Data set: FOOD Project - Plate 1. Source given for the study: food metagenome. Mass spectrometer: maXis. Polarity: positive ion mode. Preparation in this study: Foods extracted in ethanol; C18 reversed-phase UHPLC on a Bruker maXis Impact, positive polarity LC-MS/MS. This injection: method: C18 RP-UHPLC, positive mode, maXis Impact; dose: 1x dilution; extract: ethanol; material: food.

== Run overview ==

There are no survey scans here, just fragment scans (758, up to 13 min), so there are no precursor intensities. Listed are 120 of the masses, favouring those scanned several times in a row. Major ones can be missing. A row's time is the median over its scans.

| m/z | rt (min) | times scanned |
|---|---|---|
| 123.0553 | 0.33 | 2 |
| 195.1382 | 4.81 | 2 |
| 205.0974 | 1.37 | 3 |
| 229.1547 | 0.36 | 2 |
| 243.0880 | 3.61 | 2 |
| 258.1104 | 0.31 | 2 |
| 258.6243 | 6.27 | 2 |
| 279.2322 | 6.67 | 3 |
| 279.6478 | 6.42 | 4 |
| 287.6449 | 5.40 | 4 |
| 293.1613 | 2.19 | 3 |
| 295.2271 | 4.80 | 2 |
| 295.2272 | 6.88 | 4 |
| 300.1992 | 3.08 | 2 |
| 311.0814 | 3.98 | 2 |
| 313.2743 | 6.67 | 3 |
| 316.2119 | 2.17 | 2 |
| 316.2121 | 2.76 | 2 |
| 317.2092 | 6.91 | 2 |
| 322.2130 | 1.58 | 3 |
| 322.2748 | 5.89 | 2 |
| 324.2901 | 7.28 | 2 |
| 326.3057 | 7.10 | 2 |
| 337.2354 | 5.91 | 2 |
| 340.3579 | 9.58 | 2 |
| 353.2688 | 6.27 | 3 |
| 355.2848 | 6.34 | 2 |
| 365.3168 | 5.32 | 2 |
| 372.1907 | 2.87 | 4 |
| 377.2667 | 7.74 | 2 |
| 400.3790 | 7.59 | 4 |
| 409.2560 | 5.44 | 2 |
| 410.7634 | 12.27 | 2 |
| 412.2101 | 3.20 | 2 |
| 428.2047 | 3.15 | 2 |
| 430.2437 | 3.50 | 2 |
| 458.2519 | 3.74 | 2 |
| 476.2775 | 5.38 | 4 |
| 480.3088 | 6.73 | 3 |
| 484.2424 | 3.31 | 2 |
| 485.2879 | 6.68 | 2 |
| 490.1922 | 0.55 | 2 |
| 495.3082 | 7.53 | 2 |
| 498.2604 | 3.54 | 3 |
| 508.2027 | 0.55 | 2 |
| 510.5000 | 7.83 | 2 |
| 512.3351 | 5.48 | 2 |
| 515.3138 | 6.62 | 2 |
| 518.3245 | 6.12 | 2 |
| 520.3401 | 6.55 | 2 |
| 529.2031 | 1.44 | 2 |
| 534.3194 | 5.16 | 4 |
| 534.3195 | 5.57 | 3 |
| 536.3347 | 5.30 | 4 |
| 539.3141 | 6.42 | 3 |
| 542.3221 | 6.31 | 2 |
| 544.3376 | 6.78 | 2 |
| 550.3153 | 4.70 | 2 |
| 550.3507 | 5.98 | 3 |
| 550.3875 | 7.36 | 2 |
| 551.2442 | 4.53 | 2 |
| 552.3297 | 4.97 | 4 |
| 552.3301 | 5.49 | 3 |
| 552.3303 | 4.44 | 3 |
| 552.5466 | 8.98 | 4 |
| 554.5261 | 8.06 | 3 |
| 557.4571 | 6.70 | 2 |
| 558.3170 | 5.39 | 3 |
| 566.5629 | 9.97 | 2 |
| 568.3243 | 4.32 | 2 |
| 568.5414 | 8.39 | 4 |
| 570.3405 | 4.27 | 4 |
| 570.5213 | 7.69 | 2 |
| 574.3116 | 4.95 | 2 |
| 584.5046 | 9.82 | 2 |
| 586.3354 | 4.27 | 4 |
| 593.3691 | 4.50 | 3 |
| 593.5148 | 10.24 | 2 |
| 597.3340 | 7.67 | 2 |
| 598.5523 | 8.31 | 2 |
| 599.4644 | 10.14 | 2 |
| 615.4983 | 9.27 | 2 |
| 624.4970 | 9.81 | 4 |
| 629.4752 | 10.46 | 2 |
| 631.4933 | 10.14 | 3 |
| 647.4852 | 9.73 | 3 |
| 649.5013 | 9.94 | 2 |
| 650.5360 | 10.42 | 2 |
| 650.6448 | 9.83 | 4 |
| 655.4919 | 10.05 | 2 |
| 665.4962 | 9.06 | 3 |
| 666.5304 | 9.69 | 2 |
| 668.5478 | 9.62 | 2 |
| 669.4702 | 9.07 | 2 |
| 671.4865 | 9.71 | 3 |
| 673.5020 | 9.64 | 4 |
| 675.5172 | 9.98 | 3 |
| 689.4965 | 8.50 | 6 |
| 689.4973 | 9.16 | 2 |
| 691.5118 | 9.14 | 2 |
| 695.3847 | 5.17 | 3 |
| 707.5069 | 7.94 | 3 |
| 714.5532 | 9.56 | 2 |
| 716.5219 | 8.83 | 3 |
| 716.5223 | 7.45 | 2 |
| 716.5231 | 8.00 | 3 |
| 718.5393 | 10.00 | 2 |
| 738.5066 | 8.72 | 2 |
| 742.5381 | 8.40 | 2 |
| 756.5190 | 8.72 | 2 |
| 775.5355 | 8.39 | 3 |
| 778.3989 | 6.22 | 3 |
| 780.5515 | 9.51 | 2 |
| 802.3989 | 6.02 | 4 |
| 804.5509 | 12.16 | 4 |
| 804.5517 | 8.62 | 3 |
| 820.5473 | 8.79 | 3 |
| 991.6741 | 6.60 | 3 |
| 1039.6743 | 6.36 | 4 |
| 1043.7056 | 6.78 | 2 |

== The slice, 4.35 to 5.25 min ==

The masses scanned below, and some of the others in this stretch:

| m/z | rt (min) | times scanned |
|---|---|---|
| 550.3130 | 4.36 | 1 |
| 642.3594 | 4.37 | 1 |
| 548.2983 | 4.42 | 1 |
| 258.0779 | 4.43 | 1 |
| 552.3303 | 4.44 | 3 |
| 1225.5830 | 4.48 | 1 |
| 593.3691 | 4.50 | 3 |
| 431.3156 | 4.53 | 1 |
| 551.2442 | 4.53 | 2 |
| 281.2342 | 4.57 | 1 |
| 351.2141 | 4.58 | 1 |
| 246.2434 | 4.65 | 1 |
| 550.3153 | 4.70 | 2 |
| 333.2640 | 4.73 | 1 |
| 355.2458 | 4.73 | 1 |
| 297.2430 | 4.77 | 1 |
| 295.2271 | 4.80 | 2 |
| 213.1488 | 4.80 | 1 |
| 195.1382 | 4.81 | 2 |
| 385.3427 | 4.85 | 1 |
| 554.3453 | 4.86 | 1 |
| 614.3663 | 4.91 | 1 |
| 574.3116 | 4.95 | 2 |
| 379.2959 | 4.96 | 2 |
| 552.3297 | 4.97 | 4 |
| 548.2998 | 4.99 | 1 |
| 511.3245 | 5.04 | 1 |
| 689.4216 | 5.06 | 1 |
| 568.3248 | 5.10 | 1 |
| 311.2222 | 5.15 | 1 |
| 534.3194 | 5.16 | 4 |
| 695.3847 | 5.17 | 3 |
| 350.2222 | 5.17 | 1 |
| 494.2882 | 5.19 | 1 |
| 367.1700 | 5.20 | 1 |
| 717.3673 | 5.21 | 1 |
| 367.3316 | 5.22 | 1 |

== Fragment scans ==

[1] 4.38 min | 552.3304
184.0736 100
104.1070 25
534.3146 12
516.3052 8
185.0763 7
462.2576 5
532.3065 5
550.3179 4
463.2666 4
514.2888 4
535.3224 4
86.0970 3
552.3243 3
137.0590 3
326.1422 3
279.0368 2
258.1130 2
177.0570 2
Likely formula C26H50NO9P ([M+H]+, ion C26H51NO9P+). (p = 0.91). Class: Glycerophospholipids. This scan alone may not settle the call.
Annotated peaks: 104.1070 = C5H14NO+

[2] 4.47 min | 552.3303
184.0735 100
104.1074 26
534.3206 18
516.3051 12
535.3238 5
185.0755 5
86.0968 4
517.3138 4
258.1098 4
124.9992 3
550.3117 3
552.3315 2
Level 3: related to LPC 18:2, with +O2 (+31.9898 Da). So [M+H]+ of C26H50NO9P. Probably two more oxygens; the site is not known. Treat the relationship as a lead only.
Annotated peaks: 86.0968 = C5H12N+; 104.1074 = C5H14NO+; 124.9992 = C2H6O4P+; 534.3206 = C26H49NO8P+ loss of H2O; 552.3315 = C26H51NO9P+ (precursor)

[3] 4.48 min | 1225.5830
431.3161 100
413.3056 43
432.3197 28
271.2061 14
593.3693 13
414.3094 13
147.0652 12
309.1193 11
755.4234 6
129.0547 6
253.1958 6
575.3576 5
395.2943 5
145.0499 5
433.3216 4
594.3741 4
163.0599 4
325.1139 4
Level 2: C57H92O28 | [M+H]+ | C12CCC3(C)C(CC4OC5(CCC(C)(COC6OC(CO)C(O)C(O)C6O)O5)C(C)C43)C1CC=C1CC(OC3OC(CO)C(OC4OC(C)C(O)C(O)C4O)C(O)C3OC3OC(CO)C(O)C(OC4OC(CO)C(O)C(O)C4O)C3O)CCC12C Stereochemistry is not determined. Belongs to Steroids and steroid derivatives.
Annotated peaks: 129.0547 = C6H9O3+; 145.0499 = C6H9O4+; 147.0652 = C6H11O4+; 163.0599 = C6H11O5+; 253.1958 = C19H25+; 271.2061 = C19H27O+; 309.1193 = C12H21O9+; 325.1139 = C12H21O10+; 395.2943 = C27H39O2+; 413.3056 = C27H41O3+; 431.3161 = C27H43O4+; 755.4234 = C39H63O14+

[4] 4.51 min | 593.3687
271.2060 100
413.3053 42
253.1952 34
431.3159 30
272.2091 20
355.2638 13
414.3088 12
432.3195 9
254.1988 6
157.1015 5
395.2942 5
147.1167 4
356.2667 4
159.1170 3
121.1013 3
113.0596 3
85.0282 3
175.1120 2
[M+H]+ of C33H52O9; a weak lead is CC1C2C(CC3C4CC=C5CC(O)CCC5(C)C4CCC32C)OC12CCC(C)(COC1OC(CO)C(O)C(O)C1O)O2 or something close to it. (p = 0.50). Class: Steroids and steroid derivatives.
Annotated peaks: 147.1167 = C11H15+; 157.1015 = C12H13+; 253.1952 = C19H25+; 271.2060 = C19H27O+; 355.2638 = C24H35O2+; 395.2942 = C27H39O2+ loss of C6H14O7; 413.3053 = C27H41O3+ loss of C6H12O6; 431.3159 = C27H43O4+ loss of C6H10O5

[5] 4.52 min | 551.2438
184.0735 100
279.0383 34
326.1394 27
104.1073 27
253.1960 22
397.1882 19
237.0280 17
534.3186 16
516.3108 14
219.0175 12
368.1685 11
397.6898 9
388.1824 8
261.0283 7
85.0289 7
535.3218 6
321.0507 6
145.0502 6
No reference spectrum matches. No confident formula. Fragments with one fitting formula: 104.1073 C5H14NO+, 85.0289 C4H5O2+. Commonly read as 104.1073 (choline), though other structures fit.

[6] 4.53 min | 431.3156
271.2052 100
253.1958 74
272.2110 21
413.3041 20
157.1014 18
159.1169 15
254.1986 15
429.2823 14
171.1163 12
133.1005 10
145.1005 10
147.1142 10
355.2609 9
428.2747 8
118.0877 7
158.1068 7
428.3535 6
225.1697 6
Likely formula C27H42O4 ([M+H]+, ion C27H43O4+). (p = 0.95). Class: Steroids and steroid derivatives.
Annotated peaks: 133.1005 = C10H13+; 145.1005 = C11H13+; 157.1014 = C12H13+; 159.1169 = C12H15+; 171.1163 = C13H15+; 253.1958 = C19H25+ loss of C8H18O4; 271.2052 = C19H27O+ loss of C8H16O3; 413.3041 = C27H41O3+ loss of H2O

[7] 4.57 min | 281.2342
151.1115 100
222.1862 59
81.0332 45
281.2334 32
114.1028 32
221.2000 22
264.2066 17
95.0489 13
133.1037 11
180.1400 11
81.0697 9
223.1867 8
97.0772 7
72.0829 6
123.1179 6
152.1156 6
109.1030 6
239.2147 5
Likely formula C15H28N4O ([M+H]+, ion C15H29N4O+). (p = 0.93).
Annotated peaks: 81.0332 = C5H5O+; 81.0697 = C6H9+; 95.0489 = C6H7O+ loss of C9H22N4; 114.1028 = C5H12N3+ loss of C10H17NO; 151.1115 = C10H15O+ loss of C5H14N4; 222.1862 = C14H24NO+ loss of CH5N3; 264.2066 = C15H26N3O+ loss of NH3; 281.2334 = C15H29N4O+ (precursor)

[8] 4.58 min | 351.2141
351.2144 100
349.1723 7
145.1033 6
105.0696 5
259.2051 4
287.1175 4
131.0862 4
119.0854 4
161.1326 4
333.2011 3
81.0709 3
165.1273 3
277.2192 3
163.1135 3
Best ion formula, uncertain: C18H32NaO5+. This ion alone may not settle the call. (p = 0.72).
Annotated peaks: 81.0709 = C6H9+; 105.0696 = C8H9+; 119.0854 = C9H11+; 131.0862 = C10H11+; 161.1326 = C12H17+; 165.1273 = C11H17O+ loss of C7H15NaO4; 259.2051 = C18H27O+; 351.2144 = C18H32NaO5+ (precursor)

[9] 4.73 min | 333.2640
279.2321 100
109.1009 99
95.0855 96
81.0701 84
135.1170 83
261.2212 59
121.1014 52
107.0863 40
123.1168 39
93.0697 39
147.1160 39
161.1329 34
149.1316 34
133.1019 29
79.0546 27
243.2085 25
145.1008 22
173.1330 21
Likely formula C18H36O5 ([M+H]+, ion C18H37O5+). (p = 0.98). Class: Fatty Acyls.
Annotated peaks: 79.0546 = C6H7+; 81.0701 = C6H9+; 93.0697 = C7H9+; 95.0855 = C7H11+; 107.0863 = C8H11+; 109.1009 = C8H13+; 121.1014 = C9H13+; 123.1168 = C9H15+; 133.1019 = C10H13+; 135.1170 = C10H15+; 145.1008 = C11H13+; 147.1160 = C11H15+; 149.1316 = C11H17+; 161.1329 = C12H17+; 173.1330 = C13H17+; 261.2212 = C18H29O+; 279.2321 = C18H31O2+ loss of 3 H2O

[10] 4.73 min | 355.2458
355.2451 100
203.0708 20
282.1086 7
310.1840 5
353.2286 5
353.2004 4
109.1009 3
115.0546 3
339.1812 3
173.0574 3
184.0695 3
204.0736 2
Appears at about the same time as scan 9, and the two masses fit one molecule, C18H36O5, as [M+H]+ there and [M+Na]+ here. That would make the ion C18H36NaO5+.

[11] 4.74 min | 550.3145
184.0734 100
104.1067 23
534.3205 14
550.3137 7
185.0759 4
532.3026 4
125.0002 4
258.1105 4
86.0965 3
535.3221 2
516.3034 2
Likely formula C26H48NO9P ([M+H]+, ion C26H49NO9P+). (p = 0.87). Class: Glycerophospholipids.
Annotated peaks: 104.1067 = C5H14NO+; 550.3137 = C26H49NO9P+ (precursor)

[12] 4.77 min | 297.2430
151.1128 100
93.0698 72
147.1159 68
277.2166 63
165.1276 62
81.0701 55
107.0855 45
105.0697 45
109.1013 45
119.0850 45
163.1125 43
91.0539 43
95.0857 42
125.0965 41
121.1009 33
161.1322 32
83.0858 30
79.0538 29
The ion is C18H33O3+. (p = 1.00).
Annotated peaks: 79.0538 = C6H7+; 81.0701 = C6H9+; 83.0858 = C6H11+; 91.0539 = C7H7+; 93.0698 = C7H9+; 95.0857 = C7H11+; 105.0697 = C8H9+; 107.0855 = C8H11+ loss of C10H22O3; 109.1013 = C8H13+ loss of C10H20O3; 119.0850 = C9H11+; 121.1009 = C9H13+ loss of C9H20O3; 125.0965 = C8H13O+ loss of C10H20O2; 147.1159 = C11H15+; 161.1322 = C12H17+; 163.1125 = C11H15O+; 165.1276 = C11H17O+ loss of C7H16O2

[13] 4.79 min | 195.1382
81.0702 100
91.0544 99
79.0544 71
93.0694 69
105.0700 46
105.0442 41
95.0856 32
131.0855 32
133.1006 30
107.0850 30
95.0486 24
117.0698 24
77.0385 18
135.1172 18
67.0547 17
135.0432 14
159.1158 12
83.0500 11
The ion is C12H19O2+. (p = 1.00).
Annotated peaks: 67.0547 = C5H7+ loss of C7H12O2; 77.0385 = C6H5+ loss of C6H14O2; 79.0544 = C6H7+ loss of C6H12O2; 81.0702 = C6H9+ loss of C6H10O2; 83.0500 = C5H7O+ loss of C7H12O; 91.0544 = C7H7+ loss of C5H12O2; 93.0694 = C7H9+ loss of C5H10O2; 95.0486 = C6H7O+ loss of C6H12O; 95.0856 = C7H11+ loss of C5H8O2; 105.0700 = C8H9+ loss of C4H10O2; 107.0850 = C8H11+ loss of C4H8O2; 117.0698 = C9H9+; 131.0855 = C10H11+; 133.1006 = C10H13+ loss of C2H6O2; 135.1172 = C10H15+ loss of C2H4O2

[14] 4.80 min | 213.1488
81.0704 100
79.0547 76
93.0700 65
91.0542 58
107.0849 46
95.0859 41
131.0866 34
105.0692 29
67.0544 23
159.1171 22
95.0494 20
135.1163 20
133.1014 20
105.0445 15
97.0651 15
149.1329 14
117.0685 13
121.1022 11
The ion is C12H21O3+. (p = 1.00).
Ranked candidates for C12H22O4 [M+H-H2O]+: Dodecanedioic acid, O=C(O)CCCCCCCCCCC(=O)O: 0.13; not listed: 0.87
Annotated peaks: 67.0544 = C5H7+ loss of C7H14O3; 79.0547 = C6H7+ loss of C6H14O3; 81.0704 = C6H9+ loss of C6H12O3; 91.0542 = C7H7+; 93.0700 = C7H9+ loss of C5H12O3; 95.0494 = C6H7O+ loss of C6H14O2; 95.0859 = C7H11+ loss of C5H10O3; 97.0651 = C6H9O+ loss of C6H12O2; 105.0692 = C8H9+; 107.0849 = C8H11+ loss of C4H10O3; 121.1022 = C9H13+ loss of C3H8O3; 131.0866 = C10H11+; 133.1014 = C10H13+; 135.1163 = C10H15+ loss of C2H6O3; 149.1329 = C11H17+ loss of CH2O2 + H2O; 159.1171 = C12H15+ loss of 3 H2O

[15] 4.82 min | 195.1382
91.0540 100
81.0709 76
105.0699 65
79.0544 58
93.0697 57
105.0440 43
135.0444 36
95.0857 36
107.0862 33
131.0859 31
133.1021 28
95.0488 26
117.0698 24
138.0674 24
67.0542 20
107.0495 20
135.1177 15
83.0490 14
The ion is C12H19O2+. (p = 1.00).
Annotated peaks: 67.0542 = C5H7+ loss of C7H12O2; 79.0544 = C6H7+ loss of C6H12O2; 81.0709 = C6H9+ loss of C6H10O2; 83.0490 = C5H7O+ loss of C7H12O; 91.0540 = C7H7+ loss of C5H12O2; 93.0697 = C7H9+ loss of C5H10O2; 95.0488 = C6H7O+ loss of C6H12O; 95.0857 = C7H11+ loss of C5H8O2; 105.0699 = C8H9+ loss of C4H10O2; 107.0495 = C7H7O+ loss of C5H12O; 107.0862 = C8H11+ loss of C4H8O2; 117.0698 = C9H9+; 131.0859 = C10H11+; 133.1021 = C10H13+ loss of C2H6O2; 135.1177 = C10H15+ loss of C2H4O2; 138.0674 = C8H10O2+•

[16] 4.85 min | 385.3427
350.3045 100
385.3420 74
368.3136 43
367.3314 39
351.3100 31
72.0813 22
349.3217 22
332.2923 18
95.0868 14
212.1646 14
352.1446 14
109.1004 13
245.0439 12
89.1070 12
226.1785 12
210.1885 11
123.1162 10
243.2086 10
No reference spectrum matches. No confident formula. Precursor loses H2O to 367.3314, H2O + NH3 to 350.3045, 2 H2O to 349.3217. Fragments with one fitting formula: 89.1070 C4H13N2+, 72.0813 C4H10N+.

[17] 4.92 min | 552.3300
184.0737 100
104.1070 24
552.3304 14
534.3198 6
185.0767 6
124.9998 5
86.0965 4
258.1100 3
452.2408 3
Tentatively the lipid LPC 18:2;O2 (C26H50NO9P, [M+H]+). (p = 0.89).
Annotated peaks: 86.0965 = C5H12N+; 104.1070 = C5H14NO+; 124.9998 = C2H6O4P+; 534.3198 = C26H49NO8P+ loss of H2O; 552.3304 = C26H51NO9P+ (precursor)

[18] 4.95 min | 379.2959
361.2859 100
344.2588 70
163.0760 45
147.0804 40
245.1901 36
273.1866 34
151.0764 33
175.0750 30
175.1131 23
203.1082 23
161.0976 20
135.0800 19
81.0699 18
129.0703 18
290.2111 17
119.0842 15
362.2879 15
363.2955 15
Best ion formula, uncertain: C22H39N2O3+. (p = 0.54).
Annotated peaks: 81.0699 = C6H9+; 129.0703 = C10H9+; 135.0800 = C9H11O+; 147.0804 = C10H11O+; 151.0764 = C9H11O2+; 163.0760 = C10H11O2+; 175.0750 = C11H11O2+; 245.1901 = C17H25O+ loss of C5H14N2O2; 290.2111 = C18H28NO2+ loss of C4H11NO; 344.2588 = C22H34NO2+ loss of H2O + NH3; 361.2859 = C22H37N2O2+ loss of H2O

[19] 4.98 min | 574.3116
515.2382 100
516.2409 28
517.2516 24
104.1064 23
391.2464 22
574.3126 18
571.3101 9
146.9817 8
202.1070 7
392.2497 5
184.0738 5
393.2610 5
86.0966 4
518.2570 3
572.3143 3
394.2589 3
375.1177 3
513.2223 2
Elutes with scan 17, and the two masses fit one molecule, C26H50NO9P, as [M+H]+ there and [M+Na]+ here. Tentatively the lipid PC 18:1;O (C26H50NO9P, [M+Na]+). (p = 0.83).
Annotated peaks: 86.0966 = C5H12N+; 104.1064 = C5H14NO+; 146.9817 = C2H5NaO4P+; 202.1070 = C9H16NO4+; 391.2464 = C21H36NaO5+ loss of C5H14NO4P; 393.2610 = C21H38NaO5+ loss of C5H12NO4P; 515.2382 = C23H41NaO9P+ loss of C3H9N; 574.3126 = C26H50NNaO9P+ (precursor)

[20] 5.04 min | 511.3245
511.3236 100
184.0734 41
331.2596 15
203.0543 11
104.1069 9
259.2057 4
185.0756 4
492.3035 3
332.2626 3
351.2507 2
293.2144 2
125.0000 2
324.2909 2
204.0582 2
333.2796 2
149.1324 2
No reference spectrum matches. No confident formula. Precursor loses C6H12O6 to 331.2596. Fragments with one fitting formula: 104.1069 C5H14NO+. Commonly read as 104.1069 (choline), though other structures fit.

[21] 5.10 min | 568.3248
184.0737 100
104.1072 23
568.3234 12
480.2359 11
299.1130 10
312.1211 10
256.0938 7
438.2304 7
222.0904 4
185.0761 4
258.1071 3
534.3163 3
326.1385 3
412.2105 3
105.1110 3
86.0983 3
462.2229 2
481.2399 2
Likely formula C26H50NO10P ([M+H]+, ion C26H51NO10P+). (p = 0.79). Class: Glycerophospholipids.
Ranked candidates for C26H50NO10P [M+H]+: CCCCCC(C=CC=CCCCCCCCC(=O)OC(COO)COP(=O)([O-])OCC[N+](C)(C)C)OO (in silico): 0.04; CCCCCC=CC=CC(CCCCCCCC(=O)OC(COO)COP(=O)([O-])OCC[N+](C)(C)C)OO (in silico): 0.04; CCCCCC(C=CC=CCCCCCCCC(=O)OCC(COP(=O)([O-])OCC[N+](C)(C)C)OO)OO (in silico): 0.03; not listed: 0.89
Annotated peaks: 104.1072 = C5H14NO+; 256.0938 = C8H19NO6P+; 299.1130 = C14H19O7+; 312.1211 = C11H23NO7P+; 480.2359 = C21H39NO9P+ loss of C5H12O; 568.3234 = C26H51NO10P+ (precursor)

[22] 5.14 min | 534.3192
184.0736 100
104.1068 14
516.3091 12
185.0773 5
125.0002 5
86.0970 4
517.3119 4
Tentatively the lipid LPC 18:3;O (C26H48NO8P, [M+H]+). (p = 0.50).
Annotated peaks: 104.1068 = C5H14NO+; 125.0002 = C2H6O4P+; 516.3091 = C26H47NO7P+ loss of H2O

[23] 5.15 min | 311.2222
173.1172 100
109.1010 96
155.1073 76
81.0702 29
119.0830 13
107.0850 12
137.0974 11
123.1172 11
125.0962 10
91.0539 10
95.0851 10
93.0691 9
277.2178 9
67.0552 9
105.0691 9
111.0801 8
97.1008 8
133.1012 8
The ion is C18H31O4+. (p = 0.94).
Annotated peaks: 67.0552 = C5H7+; 81.0702 = C6H9+; 91.0539 = C7H7+; 93.0691 = C7H9+; 95.0851 = C7H11+; 97.1008 = C7H13+; 105.0691 = C8H9+; 107.0850 = C8H11+; 109.1010 = C8H13+; 111.0801 = C7H11O+; 123.1172 = C9H15+ loss of C9H16O4; 125.0962 = C8H13O+ loss of C10H18O3; 133.1012 = C10H13+ loss of C8H18O4; 155.1073 = C9H15O2+ loss of C9H16O2; 173.1172 = C9H17O3+ loss of C9H14O

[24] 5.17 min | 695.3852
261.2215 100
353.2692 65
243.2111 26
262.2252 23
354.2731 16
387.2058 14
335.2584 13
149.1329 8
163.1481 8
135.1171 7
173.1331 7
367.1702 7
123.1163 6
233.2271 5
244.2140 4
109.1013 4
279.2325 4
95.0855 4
Best ion formula, uncertain: C33H59O15+. (p = 0.55).
Annotated peaks: 95.0855 = C7H11+; 109.1013 = C8H13+; 123.1163 = C9H15+; 135.1171 = C10H15+; 149.1329 = C11H17+; 163.1481 = C12H19+; 173.1331 = C13H17+; 233.2271 = C17H29+; 243.2111 = C18H27+; 261.2215 = C18H29O+; 279.2325 = C18H31O2+; 335.2584 = C21H35O3+; 353.2692 = C21H37O4+; 367.1702 = C26H23O2+

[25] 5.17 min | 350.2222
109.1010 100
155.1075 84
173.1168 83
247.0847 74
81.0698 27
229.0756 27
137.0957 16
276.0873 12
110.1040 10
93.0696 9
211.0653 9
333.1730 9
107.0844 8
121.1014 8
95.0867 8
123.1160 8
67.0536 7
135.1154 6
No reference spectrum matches. No confident formula. Fragments with one fitting formula: 121.1014 C9H13+, 109.1010 C8H13+, 93.0696 C7H9+, 81.0698 C6H9+.

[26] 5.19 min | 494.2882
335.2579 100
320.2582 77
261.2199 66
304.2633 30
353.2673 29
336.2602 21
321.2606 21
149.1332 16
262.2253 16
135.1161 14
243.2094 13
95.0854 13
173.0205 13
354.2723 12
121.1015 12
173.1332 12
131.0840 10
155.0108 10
Best ion formula, uncertain: C23H45NO8P+. This ion alone may not settle the call. (p = 0.90).
Annotated peaks: 95.0854 = C7H11+; 121.1015 = C9H13+; 135.1161 = C10H15+; 149.1332 = C11H17+; 155.0108 = C3H8O5P+; 173.0205 = C3H10O6P+; 173.1332 = C13H17+; 304.2633 = C20H34NO+; 320.2582 = C20H34NO2+; 335.2579 = C21H35O3+

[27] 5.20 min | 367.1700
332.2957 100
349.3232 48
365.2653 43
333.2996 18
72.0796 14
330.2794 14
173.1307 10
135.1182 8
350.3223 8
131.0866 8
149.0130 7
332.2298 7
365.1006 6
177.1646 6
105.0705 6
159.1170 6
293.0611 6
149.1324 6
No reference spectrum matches. No confident formula. Fragments with one fitting formula: 159.1170 C12H15+, 149.1324 C11H17+, 105.0705 C8H9+.

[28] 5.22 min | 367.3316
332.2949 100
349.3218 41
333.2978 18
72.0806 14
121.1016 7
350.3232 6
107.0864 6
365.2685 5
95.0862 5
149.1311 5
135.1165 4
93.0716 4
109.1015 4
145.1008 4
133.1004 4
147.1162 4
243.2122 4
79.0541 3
Likely formula C22H42N2O2 ([M+H]+, ion C22H43N2O2+). (p = 0.84).
Annotated peaks: 72.0806 = C4H10N+; 95.0862 = C7H11+; 107.0864 = C8H11+; 109.1015 = C8H13+; 121.1016 = C9H13+; 135.1165 = C10H15+; 332.2949 = C22H38NO+ loss of H2O + NH3; 349.3218 = C22H41N2O+ loss of H2O

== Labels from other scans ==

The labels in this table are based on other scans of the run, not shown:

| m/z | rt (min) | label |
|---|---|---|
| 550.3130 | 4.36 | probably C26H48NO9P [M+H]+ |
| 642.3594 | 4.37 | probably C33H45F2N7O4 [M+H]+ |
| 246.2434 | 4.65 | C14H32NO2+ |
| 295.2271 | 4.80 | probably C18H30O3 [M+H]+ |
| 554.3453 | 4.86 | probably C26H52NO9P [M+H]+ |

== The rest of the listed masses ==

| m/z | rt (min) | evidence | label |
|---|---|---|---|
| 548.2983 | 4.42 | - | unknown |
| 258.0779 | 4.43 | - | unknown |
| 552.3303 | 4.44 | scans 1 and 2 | probably C26H50NO9P [M+H]+ |
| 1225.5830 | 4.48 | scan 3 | putatively CC1OC(OC2C(CO)OC(OC3CCC4(C)C(=CCC5C4CCC4(C)C5CC5OC6(CCC(C)(COC7OC(CO)C(O)C(O)C7O)O6)C(C)C54)C3)C(OC3OC(CO)C(O)C(OC4OC(CO)C(O)C(O)C4O)C3O)C2O)C(O)C(O)C1O or an isomer, C57H92O28 [M+H]+ |
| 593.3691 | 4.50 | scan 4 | tentatively CC1C2C(CC3C4CC=C5CC(O)CCC5(C)C4CCC32C)OC12CCC(C)(COC1OC(CO)C(O)C(O)C1O)O2 or an isomer, C33H52O9 [M+H]+ |
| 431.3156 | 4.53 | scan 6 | probably C27H42O4 [M+H]+ |
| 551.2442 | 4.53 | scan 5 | unknown |
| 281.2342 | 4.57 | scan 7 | probably C15H28N4O [M+H]+ |
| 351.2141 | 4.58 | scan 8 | tentatively C18H32NaO5+ |
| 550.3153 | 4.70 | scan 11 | probably C26H48NO9P [M+H]+ |
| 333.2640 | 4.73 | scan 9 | probably C18H36O5 [M+H]+ |
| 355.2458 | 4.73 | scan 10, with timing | probably [M+Na]+ of the molecule that gives 333.2640 (C18H36O5) |
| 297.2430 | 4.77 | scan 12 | C18H33O3+ |
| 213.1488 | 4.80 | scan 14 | C12H21O3+ |
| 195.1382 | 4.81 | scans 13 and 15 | C12H19O2+ |
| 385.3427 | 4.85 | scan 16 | unknown |
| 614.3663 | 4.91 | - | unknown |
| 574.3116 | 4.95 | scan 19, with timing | probably [M+Na]+ of the molecule that gives 552.3297 (tentatively LPC 18:2;O2) |
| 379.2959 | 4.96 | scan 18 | tentatively C22H39N2O3+ |
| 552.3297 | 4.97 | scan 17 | tentatively LPC 18:2;O2, C26H50NO9P [M+H]+ |
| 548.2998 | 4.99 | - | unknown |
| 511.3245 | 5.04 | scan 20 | unknown |
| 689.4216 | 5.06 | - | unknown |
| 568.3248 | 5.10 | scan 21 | probably C26H50NO10P [M+H]+ |
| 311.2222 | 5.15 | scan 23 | C18H31O4+ |
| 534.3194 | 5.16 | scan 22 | tentatively LPC 18:3;O, C26H48NO8P [M+H]+ |
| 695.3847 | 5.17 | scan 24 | tentatively C33H59O15+ |
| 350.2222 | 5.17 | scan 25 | unknown |
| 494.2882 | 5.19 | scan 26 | tentatively C23H45NO8P+ |
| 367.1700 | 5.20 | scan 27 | unknown |
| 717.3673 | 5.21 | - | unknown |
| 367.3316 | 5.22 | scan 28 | probably C22H42N2O2 [M+H]+ |

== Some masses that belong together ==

- At 4.73 min, 2 masses probably come from one molecule, C18H36O5: 333.2640 [M+H]+ and 355.2458 [M+Na]+.
- At 4.97 min, 2 masses probably come from one molecule, tentatively LPC 18:2;O2 (C26H50NO9P): 552.3297 [M+H]+ and 574.3116 [M+Na]+.